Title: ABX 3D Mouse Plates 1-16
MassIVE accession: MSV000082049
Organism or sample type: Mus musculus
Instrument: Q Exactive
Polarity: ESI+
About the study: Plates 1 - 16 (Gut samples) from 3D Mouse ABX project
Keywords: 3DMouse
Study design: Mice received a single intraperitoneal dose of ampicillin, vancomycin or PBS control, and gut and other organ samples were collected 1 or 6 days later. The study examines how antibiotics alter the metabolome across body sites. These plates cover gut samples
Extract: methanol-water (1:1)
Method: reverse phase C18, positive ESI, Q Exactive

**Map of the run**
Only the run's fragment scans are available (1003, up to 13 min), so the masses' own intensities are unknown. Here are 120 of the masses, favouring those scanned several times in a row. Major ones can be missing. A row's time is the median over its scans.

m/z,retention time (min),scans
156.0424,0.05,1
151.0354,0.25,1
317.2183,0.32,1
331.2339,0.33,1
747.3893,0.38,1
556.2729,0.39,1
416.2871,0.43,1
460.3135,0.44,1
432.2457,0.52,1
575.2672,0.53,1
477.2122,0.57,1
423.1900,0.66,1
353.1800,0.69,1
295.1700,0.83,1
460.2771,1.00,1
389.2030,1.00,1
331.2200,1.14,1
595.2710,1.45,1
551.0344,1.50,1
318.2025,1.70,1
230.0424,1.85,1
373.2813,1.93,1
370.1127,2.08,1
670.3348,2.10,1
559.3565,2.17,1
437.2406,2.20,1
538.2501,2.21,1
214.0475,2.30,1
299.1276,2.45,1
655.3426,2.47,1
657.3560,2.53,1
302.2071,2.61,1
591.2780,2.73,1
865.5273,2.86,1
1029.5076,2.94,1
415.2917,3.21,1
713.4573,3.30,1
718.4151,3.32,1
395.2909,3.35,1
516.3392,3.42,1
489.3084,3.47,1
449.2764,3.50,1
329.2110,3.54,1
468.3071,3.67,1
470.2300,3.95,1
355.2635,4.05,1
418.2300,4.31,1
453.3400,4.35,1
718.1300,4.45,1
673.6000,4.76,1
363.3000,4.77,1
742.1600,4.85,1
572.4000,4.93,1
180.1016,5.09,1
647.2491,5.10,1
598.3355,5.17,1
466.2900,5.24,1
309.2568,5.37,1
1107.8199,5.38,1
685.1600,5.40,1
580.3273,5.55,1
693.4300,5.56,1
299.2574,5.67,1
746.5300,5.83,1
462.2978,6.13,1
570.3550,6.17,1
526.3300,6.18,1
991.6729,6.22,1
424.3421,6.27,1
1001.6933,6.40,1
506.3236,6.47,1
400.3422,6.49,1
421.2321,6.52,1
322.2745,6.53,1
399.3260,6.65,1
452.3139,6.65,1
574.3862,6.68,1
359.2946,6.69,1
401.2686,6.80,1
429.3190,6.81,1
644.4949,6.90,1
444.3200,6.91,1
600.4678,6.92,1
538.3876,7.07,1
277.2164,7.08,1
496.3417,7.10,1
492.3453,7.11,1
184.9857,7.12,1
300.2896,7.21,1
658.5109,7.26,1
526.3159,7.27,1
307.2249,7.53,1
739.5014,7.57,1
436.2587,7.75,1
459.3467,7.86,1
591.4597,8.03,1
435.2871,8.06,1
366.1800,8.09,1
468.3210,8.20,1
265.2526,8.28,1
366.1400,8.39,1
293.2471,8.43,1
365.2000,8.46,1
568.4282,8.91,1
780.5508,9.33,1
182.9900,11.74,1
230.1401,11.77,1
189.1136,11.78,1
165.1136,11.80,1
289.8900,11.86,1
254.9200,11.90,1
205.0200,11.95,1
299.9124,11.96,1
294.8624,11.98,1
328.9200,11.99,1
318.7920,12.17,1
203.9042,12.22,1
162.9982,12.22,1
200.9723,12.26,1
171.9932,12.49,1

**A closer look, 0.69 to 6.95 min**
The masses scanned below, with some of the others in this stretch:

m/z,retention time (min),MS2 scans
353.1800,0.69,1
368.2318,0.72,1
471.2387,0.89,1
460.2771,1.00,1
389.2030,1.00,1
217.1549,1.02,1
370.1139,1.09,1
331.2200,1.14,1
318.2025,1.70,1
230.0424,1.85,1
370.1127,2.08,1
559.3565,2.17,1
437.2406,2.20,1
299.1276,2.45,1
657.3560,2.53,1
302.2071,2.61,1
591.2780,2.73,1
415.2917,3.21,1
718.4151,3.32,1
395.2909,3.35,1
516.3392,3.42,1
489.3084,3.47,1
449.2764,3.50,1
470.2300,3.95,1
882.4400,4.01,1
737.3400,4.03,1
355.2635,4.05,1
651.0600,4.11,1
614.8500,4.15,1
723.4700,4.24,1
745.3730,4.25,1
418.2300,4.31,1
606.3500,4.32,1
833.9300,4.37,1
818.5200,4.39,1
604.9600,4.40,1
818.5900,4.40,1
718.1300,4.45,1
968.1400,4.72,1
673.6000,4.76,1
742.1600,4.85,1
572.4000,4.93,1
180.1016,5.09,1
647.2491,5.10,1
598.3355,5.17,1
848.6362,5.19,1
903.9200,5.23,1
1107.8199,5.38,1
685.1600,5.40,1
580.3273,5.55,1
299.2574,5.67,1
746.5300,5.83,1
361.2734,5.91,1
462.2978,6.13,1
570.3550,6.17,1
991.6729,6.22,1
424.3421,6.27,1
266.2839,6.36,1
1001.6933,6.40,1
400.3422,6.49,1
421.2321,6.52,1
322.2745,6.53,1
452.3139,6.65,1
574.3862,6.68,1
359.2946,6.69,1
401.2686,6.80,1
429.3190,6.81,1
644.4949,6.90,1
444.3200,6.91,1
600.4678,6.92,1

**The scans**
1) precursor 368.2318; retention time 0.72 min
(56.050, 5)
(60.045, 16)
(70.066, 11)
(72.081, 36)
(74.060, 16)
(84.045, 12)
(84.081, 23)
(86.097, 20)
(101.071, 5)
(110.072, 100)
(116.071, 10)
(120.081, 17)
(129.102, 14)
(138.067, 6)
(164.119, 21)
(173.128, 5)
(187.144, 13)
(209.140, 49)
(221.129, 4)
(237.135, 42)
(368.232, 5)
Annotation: Fragments with one fitting formula: 129.102 C6H13N2O+, 120.081 C8H10N+, 116.071 C5H10NO2+, 110.072 C5H8N3+, 101.071 C4H9N2O+, 86.097 C5H12N+, 84.081 C5H10N+, 84.045 C4H6NO+, 74.060 C3H8NO+, 72.081 C4H10N+, 70.066 C4H8N+, 60.045 C2H6NO+. Formula: undetermined. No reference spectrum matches.

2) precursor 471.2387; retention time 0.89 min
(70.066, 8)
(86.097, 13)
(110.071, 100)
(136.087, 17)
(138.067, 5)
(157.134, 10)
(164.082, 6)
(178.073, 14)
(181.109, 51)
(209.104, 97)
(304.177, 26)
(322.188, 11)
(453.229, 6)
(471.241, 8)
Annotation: Ion C20H35N6O5S+, likely [M+H]+ of C20H34N6O5S; structure open.
Peaks: m/z 70.066 C4H8N+; m/z 86.097 C5H12N+; m/z 110.071 C5H8N3+; m/z 136.087 C7H10N3+; m/z 138.067 C6H8N3O+; m/z 157.134 C8H17N2O+; m/z 164.082 C8H10N3O+; m/z 178.073 C7H8N5O+; m/z 181.109 C8H13N4O+; m/z 209.104 C9H13N4O2+; m/z 304.177 C15H22N5O2+ (loss of C5H13NO3S); m/z 322.188 C15H24N5O3+ (loss of C5H11NO2S); m/z 453.229 C20H33N6O4S+ (loss of H2O); m/z 471.241 C20H35N6O5S+ (precursor)
Possible structures for C20H34N6O5S [M+H]+ (probability): CSCCC(NC(=O)C(CC(C)C)NC(=O)C(C)NC(=O)C(N)Cc1cnc[nH]1)C(=O)O (in silico), p=0.10; CCC(C)C(NC(=O)C(C)NC(=O)C(N)Cc1cnc[nH]1)C(=O)NC(CCSC)C(=O)O (in silico), p=0.05; none of these, p=0.85

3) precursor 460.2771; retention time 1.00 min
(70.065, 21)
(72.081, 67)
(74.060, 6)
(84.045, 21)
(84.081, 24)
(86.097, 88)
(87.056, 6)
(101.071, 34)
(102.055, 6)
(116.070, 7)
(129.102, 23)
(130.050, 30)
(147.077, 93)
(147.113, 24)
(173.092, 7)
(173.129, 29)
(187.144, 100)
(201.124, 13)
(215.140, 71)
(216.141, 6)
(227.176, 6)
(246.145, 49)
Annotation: The ion is C20H38N5O7+.
Peaks: m/z 70.065 C4H8N+; m/z 72.081 C4H10N+; m/z 74.060 C3H8NO+; m/z 84.045 C4H6NO+; m/z 84.081 C5H10N+; m/z 86.097 C5H12N+; m/z 87.056 C3H7N2O+; m/z 101.071 C4H9N2O+; m/z 102.055 C4H8NO2+; m/z 116.070 C5H10NO2+; m/z 129.102 C6H13N2O+; m/z 130.050 C5H8NO3+; m/z 147.077 C5H11N2O3+; m/z 147.113 C6H15N2O2+; m/z 173.092 C7H13N2O3+; m/z 173.129 C8H17N2O2+; m/z 187.144 C9H19N2O2+; m/z 201.124 C9H17N2O3+; m/z 215.140 C10H19N2O3+; m/z 227.176 C12H23N2O2+; m/z 246.145 C10H20N3O4+

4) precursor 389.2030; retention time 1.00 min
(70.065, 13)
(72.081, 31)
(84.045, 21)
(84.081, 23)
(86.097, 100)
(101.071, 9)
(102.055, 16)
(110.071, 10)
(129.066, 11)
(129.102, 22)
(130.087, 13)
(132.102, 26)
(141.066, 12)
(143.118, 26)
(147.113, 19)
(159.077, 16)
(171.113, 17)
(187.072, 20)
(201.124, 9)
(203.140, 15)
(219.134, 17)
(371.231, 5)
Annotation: Ion C16H29N4O7+, likely [M+H]+ of C16H28N4O7; structure open.
Peaks: m/z 70.065 C4H8N+; m/z 72.081 C4H10N+; m/z 84.045 C4H6NO+; m/z 84.081 C5H10N+; m/z 86.097 C5H12N+; m/z 101.071 C4H9N2O+; m/z 102.055 C4H8NO2+; m/z 110.071 C5H8N3+; m/z 129.066 C5H9N2O2+; m/z 129.102 C6H13N2O+; m/z 130.087 C6H12NO2+; m/z 132.102 C6H14NO2+; m/z 141.066 C6H9N2O2+; m/z 143.118 C7H15N2O+; m/z 147.113 C6H15N2O2+; m/z 159.077 C6H11N2O3+; m/z 171.113 C8H15N2O2+; m/z 187.072 C7H11N2O4+; m/z 201.124 C9H17N2O3+ (loss of C7H12N2O4); m/z 203.140 C9H19N2O3+ (loss of C7H10N2O4); m/z 219.134 C9H19N2O4+ (loss of C7H10N2O3)
Possible structures for C16H28N4O7 [M+H]+ (probability): Gln-Glu-Ile, CCC(C)C(NC(=O)C(CCC(=O)O)NC(=O)C(N)CCC(N)=O)C(=O)O, p=0.06; Glu-Gln-Ile, CCC(C)C(NC(=O)C(CCC(N)=O)NC(=O)C(N)CCC(=O)O)C(=O)O, p=0.04; none of these, p=0.90

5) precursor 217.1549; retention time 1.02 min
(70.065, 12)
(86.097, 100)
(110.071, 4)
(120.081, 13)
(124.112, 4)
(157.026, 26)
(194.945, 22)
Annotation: Ion C10H21N2O3+, likely [M+H]+ of C10H20N2O3; structure open. Likely class: Carboxylic acids and derivatives.
Peaks: m/z 70.065 C4H8N+ (loss of C6H13NO3); m/z 86.097 C5H12N+ (loss of C5H9NO3); m/z 120.081 C8H10N+; m/z 124.112 C8H14N+ (loss of C2H7NO3)

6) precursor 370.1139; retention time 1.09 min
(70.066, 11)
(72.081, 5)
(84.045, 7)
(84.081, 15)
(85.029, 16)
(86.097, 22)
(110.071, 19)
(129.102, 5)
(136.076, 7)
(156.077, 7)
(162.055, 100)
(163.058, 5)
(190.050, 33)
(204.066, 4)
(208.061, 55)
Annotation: Ion C16H20NO9+, likely [M+H]+ of C16H19NO9; structure open.
Peaks: m/z 70.066 C4H8N+; m/z 72.081 C4H10N+; m/z 84.045 C4H6NO+; m/z 84.081 C5H10N+; m/z 85.029 C4H5O2+; m/z 86.097 C5H12N+; m/z 136.076 C8H10NO+; m/z 162.055 C9H8NO2+; m/z 190.050 C10H8NO3+ (loss of C6H12O6); m/z 204.066 C11H10NO3+ (loss of C5H10O6); m/z 208.061 C10H10NO4+ (loss of C6H10O5)
Possible structures for C16H19NO9 [M+H]+ (probability): 7-hydroxy-2-oxindole-3-acetic acid beta-glucoside, O=C(O)CC1C(=O)Nc2c(OC3OC(CO)C(O)C(O)C3O)cccc21, p=0.22; none of these, p=0.78

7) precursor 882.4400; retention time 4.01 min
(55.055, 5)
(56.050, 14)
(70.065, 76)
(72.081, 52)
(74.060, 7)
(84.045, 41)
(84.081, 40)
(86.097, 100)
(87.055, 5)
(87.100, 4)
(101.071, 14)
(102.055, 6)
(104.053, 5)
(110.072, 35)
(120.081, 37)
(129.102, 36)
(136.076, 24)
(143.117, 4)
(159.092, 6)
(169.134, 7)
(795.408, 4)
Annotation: Best ion formula, uncertain: C47H60N7O10+. Another ion of the same compound would help confirm this.
Peaks: m/z 55.055 C4H7+; m/z 56.050 C3H6N+; m/z 70.065 C4H8N+; m/z 72.081 C4H10N+; m/z 74.060 C3H8NO+; m/z 84.045 C4H6NO+; m/z 84.081 C5H10N+; m/z 86.097 C5H12N+; m/z 87.055 C3H7N2O+; m/z 101.071 C4H9N2O+; m/z 102.055 C4H8NO2+; m/z 110.072 C5H8N3+; m/z 120.081 C8H10N+; m/z 129.102 C6H13N2O+; m/z 136.076 C8H10NO+; m/z 143.117 C7H15N2O+; m/z 159.092 C10H11N2+; m/z 169.134 C9H17N2O+; m/z 795.408 C44H55N6O8+ (loss of C3H5NO2)

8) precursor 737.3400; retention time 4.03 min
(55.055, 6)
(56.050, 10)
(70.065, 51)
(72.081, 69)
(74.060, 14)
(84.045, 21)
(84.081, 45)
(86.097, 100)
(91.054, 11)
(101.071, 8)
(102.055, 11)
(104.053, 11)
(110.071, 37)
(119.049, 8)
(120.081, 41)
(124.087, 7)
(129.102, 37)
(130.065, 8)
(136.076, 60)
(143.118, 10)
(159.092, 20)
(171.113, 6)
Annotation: Fragments with one fitting formula: 159.092 C10H11N2+, 143.118 C7H15N2O+, 136.076 C8H10NO+, 130.065 C9H8N+, 124.087 C6H10N3+, 120.081 C8H10N+, 110.071 C5H8N3+, 102.055 C4H8NO2+, 101.071 C4H9N2O+, 91.054 C7H7+, 86.097 C5H12N+, 84.081 C5H10N+, 84.045 C4H6NO+, 74.060 C3H8NO+, 72.081 C4H10N+, 70.065 C4H8N+, 56.050 C3H6N+, 55.055 C4H7+. Formula: undetermined. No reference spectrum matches.

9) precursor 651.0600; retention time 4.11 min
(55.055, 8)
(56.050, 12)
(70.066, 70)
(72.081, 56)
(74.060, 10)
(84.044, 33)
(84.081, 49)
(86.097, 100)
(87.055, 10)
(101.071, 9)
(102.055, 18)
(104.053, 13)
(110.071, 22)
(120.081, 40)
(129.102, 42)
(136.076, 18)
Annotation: Fragments with one fitting formula: 136.076 C8H10NO+, 129.102 C6H13N2O+, 120.081 C8H10N+, 110.071 C5H8N3+, 102.055 C4H8NO2+, 101.071 C4H9N2O+, 87.055 C3H7N2O+, 86.097 C5H12N+, 84.081 C5H10N+, 84.044 C4H6NO+, 74.060 C3H8NO+, 72.081 C4H10N+, 70.066 C4H8N+, 56.050 C3H6N+, 55.055 C4H7+. Formula: undetermined. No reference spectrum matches.

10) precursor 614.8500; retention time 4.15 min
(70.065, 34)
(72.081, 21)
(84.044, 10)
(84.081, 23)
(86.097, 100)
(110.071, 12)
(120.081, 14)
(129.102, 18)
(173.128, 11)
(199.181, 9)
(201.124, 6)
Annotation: Fragments with one fitting formula: 129.102 C6H13N2O+, 120.081 C8H10N+, 110.071 C5H8N3+, 86.097 C5H12N+, 84.081 C5H10N+, 84.044 C4H6NO+, 72.081 C4H10N+, 70.065 C4H8N+. Formula: undetermined. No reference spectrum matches.

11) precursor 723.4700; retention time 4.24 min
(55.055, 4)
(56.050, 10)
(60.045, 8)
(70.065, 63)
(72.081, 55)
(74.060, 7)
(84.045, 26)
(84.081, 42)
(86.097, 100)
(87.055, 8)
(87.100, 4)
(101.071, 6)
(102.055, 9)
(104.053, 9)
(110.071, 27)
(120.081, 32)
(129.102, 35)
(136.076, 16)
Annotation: Fragments with one fitting formula: 136.076 C8H10NO+, 129.102 C6H13N2O+, 120.081 C8H10N+, 110.071 C5H8N3+, 102.055 C4H8NO2+, 101.071 C4H9N2O+, 87.055 C3H7N2O+, 86.097 C5H12N+, 84.081 C5H10N+, 84.045 C4H6NO+, 74.060 C3H8NO+, 72.081 C4H10N+, 70.065 C4H8N+, 60.045 C2H6NO+, 56.050 C3H6N+. Formula: undetermined. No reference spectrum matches.

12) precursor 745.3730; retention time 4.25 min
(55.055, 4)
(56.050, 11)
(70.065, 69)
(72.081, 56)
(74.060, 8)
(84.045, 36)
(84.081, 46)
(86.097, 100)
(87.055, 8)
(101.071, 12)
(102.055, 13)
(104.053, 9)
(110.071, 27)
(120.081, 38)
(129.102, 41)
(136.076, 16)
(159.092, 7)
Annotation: Fragments with one fitting formula: 159.092 C10H11N2+, 136.076 C8H10NO+, 129.102 C6H13N2O+, 120.081 C8H10N+, 110.071 C5H8N3+, 102.055 C4H8NO2+, 101.071 C4H9N2O+, 87.055 C3H7N2O+, 86.097 C5H12N+, 84.081 C5H10N+, 84.045 C4H6NO+, 74.060 C3H8NO+, 72.081 C4H10N+, 70.065 C4H8N+, 56.050 C3H6N+. Formula: undetermined. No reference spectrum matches.

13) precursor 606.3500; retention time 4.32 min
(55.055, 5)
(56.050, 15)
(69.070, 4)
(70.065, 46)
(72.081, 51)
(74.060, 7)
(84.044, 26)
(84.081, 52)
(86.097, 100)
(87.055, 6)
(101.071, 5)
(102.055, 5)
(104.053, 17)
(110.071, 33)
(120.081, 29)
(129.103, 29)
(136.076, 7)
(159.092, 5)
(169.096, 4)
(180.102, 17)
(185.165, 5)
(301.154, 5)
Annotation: Ion C30H48N5O8+, likely [M+H]+ of C30H47N5O8; structure open.
Peaks: m/z 55.055 C4H7+; m/z 56.050 C3H6N+; m/z 69.070 C5H9+; m/z 70.065 C4H8N+; m/z 72.081 C4H10N+; m/z 74.060 C3H8NO+; m/z 84.044 C4H6NO+; m/z 84.081 C5H10N+; m/z 86.097 C5H12N+; m/z 87.055 C3H7N2O+; m/z 101.071 C4H9N2O+; m/z 102.055 C4H8NO2+; m/z 110.071 C5H8N3+; m/z 120.081 C8H10N+; m/z 129.103 C6H13N2O+; m/z 136.076 C8H10NO+; m/z 159.092 C10H11N2+; m/z 180.102 C10H14NO2+; m/z 185.165 C10H21N2O+

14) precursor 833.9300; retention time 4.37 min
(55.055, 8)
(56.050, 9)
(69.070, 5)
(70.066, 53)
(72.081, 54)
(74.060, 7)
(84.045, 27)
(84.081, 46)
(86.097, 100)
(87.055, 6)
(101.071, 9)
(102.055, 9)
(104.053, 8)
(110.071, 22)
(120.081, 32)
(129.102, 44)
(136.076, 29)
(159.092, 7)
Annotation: Fragments with one fitting formula: 159.092 C10H11N2+, 136.076 C8H10NO+, 129.102 C6H13N2O+, 120.081 C8H10N+, 110.071 C5H8N3+, 102.055 C4H8NO2+, 101.071 C4H9N2O+, 87.055 C3H7N2O+, 86.097 C5H12N+, 84.081 C5H10N+, 84.045 C4H6NO+, 74.060 C3H8NO+, 72.081 C4H10N+, 70.066 C4H8N+, 69.070 C5H9+, 56.050 C3H6N+, 55.055 C4H7+. Formula: undetermined. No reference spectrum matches.

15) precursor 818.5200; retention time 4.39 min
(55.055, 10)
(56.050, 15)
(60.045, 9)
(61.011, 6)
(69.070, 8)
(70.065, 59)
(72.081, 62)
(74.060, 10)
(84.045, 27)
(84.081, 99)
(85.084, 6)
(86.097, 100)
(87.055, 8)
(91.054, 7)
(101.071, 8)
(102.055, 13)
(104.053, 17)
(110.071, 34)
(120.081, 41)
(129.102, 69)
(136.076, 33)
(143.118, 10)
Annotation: Fragments with one fitting formula: 143.118 C7H15N2O+, 136.076 C8H10NO+, 129.102 C6H13N2O+, 120.081 C8H10N+, 110.071 C5H8N3+, 102.055 C4H8NO2+, 101.071 C4H9N2O+, 91.054 C7H7+, 87.055 C3H7N2O+, 86.097 C5H12N+, 84.081 C5H10N+, 84.045 C4H6NO+, 74.060 C3H8NO+, 72.081 C4H10N+, 70.065 C4H8N+, 69.070 C5H9+, 60.045 C2H6NO+, 56.050 C3H6N+, 55.055 C4H7+. Formula: undetermined. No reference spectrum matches.

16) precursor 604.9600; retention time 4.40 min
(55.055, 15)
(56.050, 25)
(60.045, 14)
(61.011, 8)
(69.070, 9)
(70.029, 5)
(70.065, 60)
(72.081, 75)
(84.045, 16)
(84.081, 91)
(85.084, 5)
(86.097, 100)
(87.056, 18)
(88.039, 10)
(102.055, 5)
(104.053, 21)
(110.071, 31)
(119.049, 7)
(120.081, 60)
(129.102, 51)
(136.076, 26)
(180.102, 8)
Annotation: Fragments with one fitting formula: 136.076 C8H10NO+, 120.081 C8H10N+, 110.071 C5H8N3+, 88.039 C3H6NO2+, 87.056 C3H7N2O+, 86.097 C5H12N+, 84.081 C5H10N+, 84.045 C4H6NO+, 72.081 C4H10N+, 70.065 C4H8N+, 69.070 C5H9+, 60.045 C2H6NO+, 56.050 C3H6N+, 55.055 C4H7+. Formula: undetermined. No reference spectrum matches.

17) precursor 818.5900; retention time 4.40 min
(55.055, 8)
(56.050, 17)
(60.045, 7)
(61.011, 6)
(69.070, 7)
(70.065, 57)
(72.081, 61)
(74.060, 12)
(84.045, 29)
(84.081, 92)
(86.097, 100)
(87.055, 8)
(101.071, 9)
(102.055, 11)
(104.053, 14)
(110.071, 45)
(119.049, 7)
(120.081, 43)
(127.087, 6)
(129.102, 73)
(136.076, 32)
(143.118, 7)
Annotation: Fragments with one fitting formula: 143.118 C7H15N2O+, 136.076 C8H10NO+, 129.102 C6H13N2O+, 127.087 C6H11N2O+, 120.081 C8H10N+, 110.071 C5H8N3+, 102.055 C4H8NO2+, 101.071 C4H9N2O+, 87.055 C3H7N2O+, 86.097 C5H12N+, 84.081 C5H10N+, 84.045 C4H6NO+, 74.060 C3H8NO+, 72.081 C4H10N+, 70.065 C4H8N+, 69.070 C5H9+, 60.045 C2H6NO+, 56.050 C3H6N+, 55.055 C4H7+. Formula: undetermined. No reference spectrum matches.

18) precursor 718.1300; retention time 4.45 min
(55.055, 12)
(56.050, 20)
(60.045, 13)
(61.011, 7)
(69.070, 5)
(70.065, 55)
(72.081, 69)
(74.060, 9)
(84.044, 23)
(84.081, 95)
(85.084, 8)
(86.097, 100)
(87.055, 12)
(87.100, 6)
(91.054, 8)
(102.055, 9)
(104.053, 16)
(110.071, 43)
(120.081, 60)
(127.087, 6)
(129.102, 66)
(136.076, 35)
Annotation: Fragments with one fitting formula: 136.076 C8H10NO+, 129.102 C6H13N2O+, 120.081 C8H10N+, 110.071 C5H8N3+, 102.055 C4H8NO2+, 91.054 C7H7+, 87.055 C3H7N2O+, 86.097 C5H12N+, 84.081 C5H10N+, 84.044 C4H6NO+, 74.060 C3H8NO+, 72.081 C4H10N+, 70.065 C4H8N+, 69.070 C5H9+, 60.045 C2H6NO+, 56.050 C3H6N+, 55.055 C4H7+. Formula: undetermined. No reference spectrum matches.

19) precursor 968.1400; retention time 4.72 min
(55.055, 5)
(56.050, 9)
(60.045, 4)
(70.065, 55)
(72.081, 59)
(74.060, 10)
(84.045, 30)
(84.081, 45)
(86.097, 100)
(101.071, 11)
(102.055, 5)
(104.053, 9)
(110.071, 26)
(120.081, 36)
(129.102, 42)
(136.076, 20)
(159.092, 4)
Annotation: Fragments with one fitting formula: 136.076 C8H10NO+, 129.102 C6H13N2O+, 120.081 C8H10N+, 110.071 C5H8N3+, 101.071 C4H9N2O+, 86.097 C5H12N+, 84.081 C5H10N+, 84.045 C4H6NO+, 74.060 C3H8NO+, 72.081 C4H10N+, 70.065 C4H8N+, 56.050 C3H6N+. Formula: undetermined. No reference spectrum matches.

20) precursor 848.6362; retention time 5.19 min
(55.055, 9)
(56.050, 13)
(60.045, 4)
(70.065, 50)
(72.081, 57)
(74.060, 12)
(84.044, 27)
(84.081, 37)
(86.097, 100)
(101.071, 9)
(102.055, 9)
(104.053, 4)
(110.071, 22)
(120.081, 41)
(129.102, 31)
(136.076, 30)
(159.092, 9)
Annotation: Fragments with one fitting formula: 159.092 C10H11N2+, 136.076 C8H10NO+, 129.102 C6H13N2O+, 120.081 C8H10N+, 110.071 C5H8N3+, 102.055 C4H8NO2+, 101.071 C4H9N2O+, 86.097 C5H12N+, 84.081 C5H10N+, 84.044 C4H6NO+, 74.060 C3H8NO+, 72.081 C4H10N+, 70.065 C4H8N+, 56.050 C3H6N+, 55.055 C4H7+. Formula: undetermined. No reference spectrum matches.

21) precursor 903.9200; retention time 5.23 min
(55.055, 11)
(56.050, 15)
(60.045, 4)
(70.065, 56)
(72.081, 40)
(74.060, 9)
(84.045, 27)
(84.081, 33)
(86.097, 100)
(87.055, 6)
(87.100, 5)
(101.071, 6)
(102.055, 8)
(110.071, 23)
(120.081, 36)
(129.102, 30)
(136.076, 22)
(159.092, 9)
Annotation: Fragments with one fitting formula: 159.092 C10H11N2+, 136.076 C8H10NO+, 129.102 C6H13N2O+, 120.081 C8H10N+, 110.071 C5H8N3+, 102.055 C4H8NO2+, 101.071 C4H9N2O+, 87.055 C3H7N2O+, 86.097 C5H12N+, 84.081 C5H10N+, 84.045 C4H6NO+, 74.060 C3H8NO+, 72.081 C4H10N+, 70.065 C4H8N+, 56.050 C3H6N+, 55.055 C4H7+. Formula: undetermined. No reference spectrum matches.

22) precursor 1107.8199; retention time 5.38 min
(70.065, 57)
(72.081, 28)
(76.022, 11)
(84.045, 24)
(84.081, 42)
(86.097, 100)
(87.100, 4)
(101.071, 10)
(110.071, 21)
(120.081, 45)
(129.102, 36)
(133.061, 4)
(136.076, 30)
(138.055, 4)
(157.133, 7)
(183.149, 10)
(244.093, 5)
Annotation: Fragments with one fitting formula: 136.076 C8H10NO+, 129.102 C6H13N2O+, 120.081 C8H10N+, 110.071 C5H8N3+, 101.071 C4H9N2O+, 86.097 C5H12N+, 84.081 C5H10N+, 84.045 C4H6NO+, 72.081 C4H10N+, 70.065 C4H8N+. Formula: undetermined. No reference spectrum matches.

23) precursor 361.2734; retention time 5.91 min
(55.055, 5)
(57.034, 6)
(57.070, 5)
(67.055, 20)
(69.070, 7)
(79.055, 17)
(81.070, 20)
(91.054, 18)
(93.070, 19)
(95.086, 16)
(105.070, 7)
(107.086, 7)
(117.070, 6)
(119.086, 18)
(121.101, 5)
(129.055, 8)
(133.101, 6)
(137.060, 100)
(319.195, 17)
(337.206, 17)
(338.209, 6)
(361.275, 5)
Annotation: Best ion formula, uncertain: C23H37O3+. May be an in-source fragment.
Peaks: m/z 55.055 C4H7+; m/z 57.034 C3H5O+; m/z 57.070 C4H9+; m/z 67.055 C5H7+; m/z 69.070 C5H9+; m/z 79.055 C6H7+; m/z 81.070 C6H9+; m/z 91.054 C7H7+; m/z 93.070 C7H9+; m/z 95.086 C7H11+; m/z 105.070 C8H9+; m/z 107.086 C8H11+; m/z 117.070 C9H9+; m/z 119.086 C9H11+; m/z 121.101 C9H13+; m/z 129.055 C6H9O3+; m/z 133.101 C10H13+; m/z 137.060 C8H9O2+; m/z 361.275 C23H37O3+ (precursor)

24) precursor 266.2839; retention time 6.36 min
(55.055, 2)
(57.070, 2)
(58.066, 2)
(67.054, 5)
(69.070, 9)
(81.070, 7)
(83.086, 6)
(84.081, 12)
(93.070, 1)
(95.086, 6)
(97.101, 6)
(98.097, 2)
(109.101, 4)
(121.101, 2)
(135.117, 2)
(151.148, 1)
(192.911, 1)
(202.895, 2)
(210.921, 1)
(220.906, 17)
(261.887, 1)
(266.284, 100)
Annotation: The ion is C18H36N+. May be an in-source fragment.
Peaks: m/z 55.055 C4H7+; m/z 57.070 C4H9+; m/z 58.066 C3H8N+; m/z 67.054 C5H7+ (loss of C13H29N); m/z 69.070 C5H9+ (loss of C13H27N); m/z 81.070 C6H9+ (loss of C12H27N); m/z 83.086 C6H11+ (loss of C12H25N); m/z 84.081 C5H10N+ (loss of C13H26); m/z 93.070 C7H9+; m/z 95.086 C7H11+ (loss of C11H25N); m/z 97.101 C7H13+ (loss of C11H23N); m/z 98.097 C6H12N+ (loss of C12H24); m/z 109.101 C8H13+ (loss of C10H23N); m/z 121.101 C9H13+; m/z 135.117 C10H15+; m/z 151.148 C11H19+ (loss of C7H17N); m/z 266.284 C18H36N+ (precursor)

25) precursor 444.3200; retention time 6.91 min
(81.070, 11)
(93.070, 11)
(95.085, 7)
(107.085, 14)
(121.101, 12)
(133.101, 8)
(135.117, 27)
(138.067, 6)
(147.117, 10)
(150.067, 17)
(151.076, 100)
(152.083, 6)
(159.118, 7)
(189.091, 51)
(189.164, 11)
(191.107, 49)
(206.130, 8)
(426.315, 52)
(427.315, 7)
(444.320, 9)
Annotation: Best ion formula, uncertain: C24H43N3NaO3+. Another ion of the same compound would help confirm this.
Peaks: m/z 81.070 C6H9+; m/z 93.070 C7H9+; m/z 95.085 C7H11+; m/z 107.085 C8H11+; m/z 121.101 C9H13+; m/z 133.101 C10H13+; m/z 135.117 C10H15+; m/z 138.067 C6H8N3O+; m/z 147.117 C11H15+; m/z 150.067 C7H8N3O+; m/z 151.076 C9H11O2+; m/z 152.083 C7H10N3O+; m/z 189.091 C12H13O2+; m/z 189.164 C14H21+; m/z 191.107 C12H15O2+; m/z 444.320 C24H43N3NaO3+ (precursor)

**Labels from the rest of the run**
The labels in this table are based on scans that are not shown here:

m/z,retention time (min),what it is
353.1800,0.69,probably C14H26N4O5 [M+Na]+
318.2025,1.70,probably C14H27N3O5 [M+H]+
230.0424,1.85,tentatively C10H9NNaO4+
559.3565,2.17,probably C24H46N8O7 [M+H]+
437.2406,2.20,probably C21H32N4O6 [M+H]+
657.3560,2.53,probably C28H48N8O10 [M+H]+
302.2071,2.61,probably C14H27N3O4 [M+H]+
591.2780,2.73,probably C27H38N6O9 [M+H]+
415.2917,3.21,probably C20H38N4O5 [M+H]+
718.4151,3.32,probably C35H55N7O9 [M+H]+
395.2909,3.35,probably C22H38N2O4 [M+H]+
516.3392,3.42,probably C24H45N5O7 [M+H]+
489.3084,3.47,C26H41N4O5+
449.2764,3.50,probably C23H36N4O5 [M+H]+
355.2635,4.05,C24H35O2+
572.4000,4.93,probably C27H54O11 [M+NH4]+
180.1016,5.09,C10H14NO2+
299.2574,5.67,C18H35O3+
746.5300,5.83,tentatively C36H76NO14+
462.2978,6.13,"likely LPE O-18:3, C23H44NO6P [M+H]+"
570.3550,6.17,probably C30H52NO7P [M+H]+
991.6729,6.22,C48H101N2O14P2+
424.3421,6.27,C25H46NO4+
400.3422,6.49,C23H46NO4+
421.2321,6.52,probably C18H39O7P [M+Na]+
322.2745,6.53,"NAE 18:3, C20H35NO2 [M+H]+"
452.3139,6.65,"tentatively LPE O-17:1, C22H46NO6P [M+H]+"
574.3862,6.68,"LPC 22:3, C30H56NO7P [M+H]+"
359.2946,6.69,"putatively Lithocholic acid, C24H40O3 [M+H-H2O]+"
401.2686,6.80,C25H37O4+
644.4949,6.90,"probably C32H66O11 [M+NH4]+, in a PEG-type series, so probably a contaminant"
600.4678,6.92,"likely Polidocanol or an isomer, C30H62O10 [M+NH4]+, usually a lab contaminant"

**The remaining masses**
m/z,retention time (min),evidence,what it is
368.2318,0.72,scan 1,no label
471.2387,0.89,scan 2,probably C20H34N6O5S [M+H]+
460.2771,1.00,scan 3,C20H38N5O7+
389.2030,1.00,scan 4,probably C16H28N4O7 [M+H]+
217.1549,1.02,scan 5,probably C10H20N2O3 [M+H]+
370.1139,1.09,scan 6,probably C16H19NO9 [M+H]+
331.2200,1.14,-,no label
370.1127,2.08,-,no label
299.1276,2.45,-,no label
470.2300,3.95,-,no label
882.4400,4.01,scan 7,tentatively C47H60N7O10+
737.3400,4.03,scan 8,no label
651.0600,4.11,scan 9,no label
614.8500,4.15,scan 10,no label
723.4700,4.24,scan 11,no label
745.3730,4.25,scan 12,no label
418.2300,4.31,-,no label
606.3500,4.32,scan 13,probably C30H47N5O8 [M+H]+
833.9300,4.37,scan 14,no label
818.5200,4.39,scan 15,no label
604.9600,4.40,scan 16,no label
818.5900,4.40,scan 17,no label
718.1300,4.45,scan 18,no label
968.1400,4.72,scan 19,no label
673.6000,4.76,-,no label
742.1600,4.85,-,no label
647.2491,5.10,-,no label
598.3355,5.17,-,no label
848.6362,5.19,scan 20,no label
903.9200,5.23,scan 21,no label
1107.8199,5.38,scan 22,no label
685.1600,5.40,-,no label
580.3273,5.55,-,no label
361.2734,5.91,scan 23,tentatively C23H37O3+
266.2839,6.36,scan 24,C18H36N+
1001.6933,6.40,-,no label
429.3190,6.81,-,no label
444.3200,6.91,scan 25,tentatively C24H43N3NaO3+